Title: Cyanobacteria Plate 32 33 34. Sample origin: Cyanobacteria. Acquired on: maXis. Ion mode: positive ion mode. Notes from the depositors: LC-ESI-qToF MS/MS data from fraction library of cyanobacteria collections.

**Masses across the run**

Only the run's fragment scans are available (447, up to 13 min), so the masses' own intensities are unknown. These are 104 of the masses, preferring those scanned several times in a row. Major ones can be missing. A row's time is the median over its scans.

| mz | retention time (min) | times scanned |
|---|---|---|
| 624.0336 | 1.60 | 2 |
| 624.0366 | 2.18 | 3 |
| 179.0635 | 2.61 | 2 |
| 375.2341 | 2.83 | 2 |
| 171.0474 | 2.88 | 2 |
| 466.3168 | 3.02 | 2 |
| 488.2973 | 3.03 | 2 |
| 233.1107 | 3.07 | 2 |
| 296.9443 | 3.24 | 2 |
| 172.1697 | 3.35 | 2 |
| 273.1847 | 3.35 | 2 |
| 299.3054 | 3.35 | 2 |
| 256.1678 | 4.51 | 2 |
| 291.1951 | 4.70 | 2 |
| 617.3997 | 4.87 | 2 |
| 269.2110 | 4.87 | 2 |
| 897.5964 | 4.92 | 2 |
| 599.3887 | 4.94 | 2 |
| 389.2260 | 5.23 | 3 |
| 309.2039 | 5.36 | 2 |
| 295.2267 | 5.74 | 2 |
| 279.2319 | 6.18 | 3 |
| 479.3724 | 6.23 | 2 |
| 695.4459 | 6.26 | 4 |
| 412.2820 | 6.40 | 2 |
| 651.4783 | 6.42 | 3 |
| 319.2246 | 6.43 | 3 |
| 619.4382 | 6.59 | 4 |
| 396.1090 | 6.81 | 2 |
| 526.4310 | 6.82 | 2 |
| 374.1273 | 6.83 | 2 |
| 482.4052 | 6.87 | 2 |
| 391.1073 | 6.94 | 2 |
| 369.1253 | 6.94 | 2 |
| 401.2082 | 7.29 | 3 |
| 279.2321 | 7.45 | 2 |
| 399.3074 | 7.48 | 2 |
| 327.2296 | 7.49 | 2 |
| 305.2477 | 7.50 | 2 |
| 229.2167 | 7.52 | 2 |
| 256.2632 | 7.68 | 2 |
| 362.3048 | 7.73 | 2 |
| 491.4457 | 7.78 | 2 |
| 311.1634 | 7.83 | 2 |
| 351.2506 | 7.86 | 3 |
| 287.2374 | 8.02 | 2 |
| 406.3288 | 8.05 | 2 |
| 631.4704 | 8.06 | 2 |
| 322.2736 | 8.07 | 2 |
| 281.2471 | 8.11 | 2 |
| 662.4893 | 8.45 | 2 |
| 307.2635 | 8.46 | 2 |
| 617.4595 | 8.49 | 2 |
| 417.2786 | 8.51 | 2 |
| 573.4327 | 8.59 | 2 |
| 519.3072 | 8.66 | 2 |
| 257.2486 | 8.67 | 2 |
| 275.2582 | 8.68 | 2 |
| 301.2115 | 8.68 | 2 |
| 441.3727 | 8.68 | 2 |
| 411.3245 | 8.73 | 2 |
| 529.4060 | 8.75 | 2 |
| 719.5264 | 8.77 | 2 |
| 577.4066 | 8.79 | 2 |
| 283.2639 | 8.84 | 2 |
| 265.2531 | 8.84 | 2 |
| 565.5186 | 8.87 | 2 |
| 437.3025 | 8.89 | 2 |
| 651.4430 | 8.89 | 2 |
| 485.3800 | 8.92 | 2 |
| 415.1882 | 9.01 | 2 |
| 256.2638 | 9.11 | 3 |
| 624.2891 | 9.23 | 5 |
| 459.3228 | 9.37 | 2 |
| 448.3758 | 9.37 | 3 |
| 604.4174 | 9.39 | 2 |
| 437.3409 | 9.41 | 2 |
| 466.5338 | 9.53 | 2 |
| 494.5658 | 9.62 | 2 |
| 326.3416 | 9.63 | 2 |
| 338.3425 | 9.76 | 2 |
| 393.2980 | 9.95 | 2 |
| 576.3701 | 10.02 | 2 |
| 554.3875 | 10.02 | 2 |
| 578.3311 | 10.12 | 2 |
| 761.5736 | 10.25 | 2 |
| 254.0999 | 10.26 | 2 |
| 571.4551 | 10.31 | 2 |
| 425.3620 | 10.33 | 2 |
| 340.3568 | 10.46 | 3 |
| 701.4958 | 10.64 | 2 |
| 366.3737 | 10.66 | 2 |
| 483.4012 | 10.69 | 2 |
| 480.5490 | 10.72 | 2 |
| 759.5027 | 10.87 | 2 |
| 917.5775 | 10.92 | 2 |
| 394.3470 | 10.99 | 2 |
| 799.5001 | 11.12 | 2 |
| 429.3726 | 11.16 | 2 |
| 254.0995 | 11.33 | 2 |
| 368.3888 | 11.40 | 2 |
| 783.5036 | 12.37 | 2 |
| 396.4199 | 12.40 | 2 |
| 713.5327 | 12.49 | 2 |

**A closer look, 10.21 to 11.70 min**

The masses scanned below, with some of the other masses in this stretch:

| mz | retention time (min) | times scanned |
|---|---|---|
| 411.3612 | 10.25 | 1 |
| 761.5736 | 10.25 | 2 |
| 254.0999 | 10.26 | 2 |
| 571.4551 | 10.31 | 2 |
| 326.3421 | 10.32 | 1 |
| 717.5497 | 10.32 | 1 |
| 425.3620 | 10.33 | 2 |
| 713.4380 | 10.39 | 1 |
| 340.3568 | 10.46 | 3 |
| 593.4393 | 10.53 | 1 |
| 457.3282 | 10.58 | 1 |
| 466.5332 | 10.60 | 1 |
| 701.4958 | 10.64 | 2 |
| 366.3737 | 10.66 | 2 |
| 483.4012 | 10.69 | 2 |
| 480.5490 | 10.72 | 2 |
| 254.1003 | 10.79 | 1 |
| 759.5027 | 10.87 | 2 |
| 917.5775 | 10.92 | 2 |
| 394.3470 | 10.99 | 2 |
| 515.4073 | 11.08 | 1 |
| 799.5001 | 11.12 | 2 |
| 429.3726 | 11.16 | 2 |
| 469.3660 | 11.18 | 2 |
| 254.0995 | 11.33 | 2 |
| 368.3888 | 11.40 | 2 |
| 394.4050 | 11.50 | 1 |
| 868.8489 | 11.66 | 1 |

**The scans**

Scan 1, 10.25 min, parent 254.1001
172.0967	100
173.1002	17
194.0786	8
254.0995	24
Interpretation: Likely formula C10H17NO5 ([M+Na]+, ion C10H17NNaO5+). Likely class: Carboxylic acids and derivatives.
Structure candidates for C10H17NO5 [M+Na]+, most likely first:
  2-[acetyl(2-acetyloxyethyl)amino]ethyl acetate, CC(=O)OCCN(CCOC(C)=O)C(C)=O 0.42
  (2-acetamido-3-acetyloxybutyl) acetate, CC(=O)NC(COC(C)=O)C(C)OC(C)=O 0.04
  CC(=O)OCC(COC(C)=O)N(C)C(C)=O (in silico) 0.03
  none of these 0.51
Peak assignments:
  172.0967 C8H14NO3+ (loss of C2H3NaO2)
  194.0786 C8H13NNaO3+ (loss of C2H4O2)
  254.0995 precursor

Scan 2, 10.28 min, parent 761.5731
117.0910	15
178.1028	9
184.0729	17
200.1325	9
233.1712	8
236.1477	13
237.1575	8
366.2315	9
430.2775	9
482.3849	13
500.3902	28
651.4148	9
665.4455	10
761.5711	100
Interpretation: No confident formula. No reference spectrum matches.

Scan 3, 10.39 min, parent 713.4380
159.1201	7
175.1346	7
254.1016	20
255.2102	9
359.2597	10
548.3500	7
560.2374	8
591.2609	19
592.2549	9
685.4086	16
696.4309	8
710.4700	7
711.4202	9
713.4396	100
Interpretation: Precursor loses C2H4 to 685.4086. No confident formula. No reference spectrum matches.

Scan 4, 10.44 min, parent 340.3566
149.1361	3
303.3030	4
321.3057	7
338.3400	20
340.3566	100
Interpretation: Composition C22H46NO+; not identified further. This scan alone may not settle the call.

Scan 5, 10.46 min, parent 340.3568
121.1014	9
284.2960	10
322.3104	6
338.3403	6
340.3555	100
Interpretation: Composition C22H46NO+; not identified further.
Peak assignments:
  121.1014 C9H13+
  284.2960 C18H38NO+ (loss of C4H8)
  340.3555 precursor

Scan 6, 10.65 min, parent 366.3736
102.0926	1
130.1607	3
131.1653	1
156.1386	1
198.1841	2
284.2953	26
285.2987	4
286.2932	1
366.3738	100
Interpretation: Tentatively N-cyclohexyloctadecanamide, CCCCCCCCCCCCCCCCCC(=O)NC1CCCCC1 or a related isomer (C24H47NO, [M+H]+).
Peak assignments:
  198.1841 C12H24NO+
  284.2953 C18H38NO+ (loss of C6H10)
  366.3738 precursor

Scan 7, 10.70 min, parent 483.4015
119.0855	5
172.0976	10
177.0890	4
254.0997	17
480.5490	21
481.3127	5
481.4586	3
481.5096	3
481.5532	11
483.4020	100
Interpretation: Fragments with one fitting formula: 172.0976 C8H14NO3+, 119.0855 C9H11+. No confident formula. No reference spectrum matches.

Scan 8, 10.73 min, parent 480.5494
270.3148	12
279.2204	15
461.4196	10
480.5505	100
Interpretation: Tentative composition C33H70N+.

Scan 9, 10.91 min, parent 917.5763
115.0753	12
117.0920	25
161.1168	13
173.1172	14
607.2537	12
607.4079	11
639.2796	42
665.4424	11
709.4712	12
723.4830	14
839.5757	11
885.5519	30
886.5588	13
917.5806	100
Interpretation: Precursor loses CH4O to 885.5519. Fragments with one fitting formula: 117.0920 C6H13O2+. No confident formula. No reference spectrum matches.

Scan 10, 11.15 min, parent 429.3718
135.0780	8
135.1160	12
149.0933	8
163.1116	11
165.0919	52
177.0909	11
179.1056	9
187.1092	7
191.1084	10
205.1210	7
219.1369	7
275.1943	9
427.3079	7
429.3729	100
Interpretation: Composition C29H49O2+; not identified further. Likely class: Prenol lipids.
Structure candidates for C29H48O2 [M+H]+, most likely first:
  Cc1c(C)c2c(c(C)c1O)CCC(C)(C=CCC(C)CCCC(C)CCCC(C)C)O2 0.26
  none of these 0.74
Peak assignments:
  135.1160 C10H15+
  163.1116 C11H15O+
  165.0919 C10H13O2+
  177.0909 C11H13O2+
  179.1056 C11H15O2+
  205.1210 C13H17O2+
  219.1369 C14H19O2+
  429.3729 precursor

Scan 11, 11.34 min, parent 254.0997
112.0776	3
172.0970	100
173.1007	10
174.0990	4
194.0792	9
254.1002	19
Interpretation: Likely formula C10H17NO5 ([M+Na]+, ion C10H17NNaO5+). Likely class: Carboxylic acids and derivatives.
Structure candidates for C10H17NO5 [M+Na]+, most likely first:
  2-[acetyl(2-acetyloxyethyl)amino]ethyl acetate, CC(=O)OCCN(CCOC(C)=O)C(C)=O 0.42
  (2-acetamido-3-acetyloxybutyl) acetate, CC(=O)NC(COC(C)=O)C(C)OC(C)=O 0.04
  CC(=O)OCC(COC(C)=O)N(C)C(C)=O (in silico) 0.03
  none of these 0.51
Peak assignments:
  172.0970 C8H14NO3+ (loss of C2H3NaO2)
  194.0792 C8H13NNaO3+ (loss of C2H4O2)
  254.1002 precursor

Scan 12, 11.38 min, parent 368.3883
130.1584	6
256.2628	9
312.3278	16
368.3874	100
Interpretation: Likely formula C24H49NO ([M+H]+, ion C24H50NO+). Likely class: Fatty Acyls.
Structure candidates for C24H49NO [M+H]+, most likely first:
  N,N-dibutylhexadecanamide, CCCCCCCCCCCCCCCC(=O)N(CCCC)CCCC 0.11
  CCCCCCCCCCCCCCCC(=O)N(CC(C)C)CC(C)C (in silico) 0.05
  none of these 0.84
Peak assignments:
  130.1584 C8H20N+
  256.2628 C16H34NO+
  312.3278 C20H42NO+ (loss of C4H8)
  368.3874 precursor

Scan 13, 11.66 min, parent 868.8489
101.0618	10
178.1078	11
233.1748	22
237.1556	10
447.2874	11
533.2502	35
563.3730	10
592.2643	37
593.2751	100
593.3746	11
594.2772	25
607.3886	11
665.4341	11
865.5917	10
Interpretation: No confident formula. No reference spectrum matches.

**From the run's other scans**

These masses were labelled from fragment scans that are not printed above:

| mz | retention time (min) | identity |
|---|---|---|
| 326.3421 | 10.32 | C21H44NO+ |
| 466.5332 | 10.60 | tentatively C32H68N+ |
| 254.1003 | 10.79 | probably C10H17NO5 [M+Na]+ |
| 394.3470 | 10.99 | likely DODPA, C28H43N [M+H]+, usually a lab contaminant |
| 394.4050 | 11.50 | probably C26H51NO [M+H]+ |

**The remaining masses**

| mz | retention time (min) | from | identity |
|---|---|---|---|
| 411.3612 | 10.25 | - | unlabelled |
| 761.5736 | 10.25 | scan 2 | unlabelled |
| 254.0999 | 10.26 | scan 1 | probably C10H17NO5 [M+Na]+ |
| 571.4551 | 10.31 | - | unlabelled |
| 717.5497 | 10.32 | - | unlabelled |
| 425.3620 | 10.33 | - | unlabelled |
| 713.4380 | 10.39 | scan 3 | unlabelled |
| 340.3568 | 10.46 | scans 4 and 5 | probably C22H46NO+ |
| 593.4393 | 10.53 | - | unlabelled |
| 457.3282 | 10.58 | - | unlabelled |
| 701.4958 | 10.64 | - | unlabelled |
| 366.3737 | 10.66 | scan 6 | tentatively N-cyclohexyloctadecanamide or an isomer, C24H47NO [M+H]+, usually a lab contaminant |
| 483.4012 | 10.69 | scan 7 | unlabelled |
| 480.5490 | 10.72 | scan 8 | tentatively C33H70N+ |
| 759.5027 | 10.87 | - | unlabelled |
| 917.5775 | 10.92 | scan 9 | unlabelled |
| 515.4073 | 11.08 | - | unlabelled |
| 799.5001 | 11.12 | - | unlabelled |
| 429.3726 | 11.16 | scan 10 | C29H49O2+ |
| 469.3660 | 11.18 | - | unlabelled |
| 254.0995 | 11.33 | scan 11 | probably C10H17NO5 [M+Na]+ |
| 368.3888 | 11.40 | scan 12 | probably C24H49NO [M+H]+ |
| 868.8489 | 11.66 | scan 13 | unlabelled |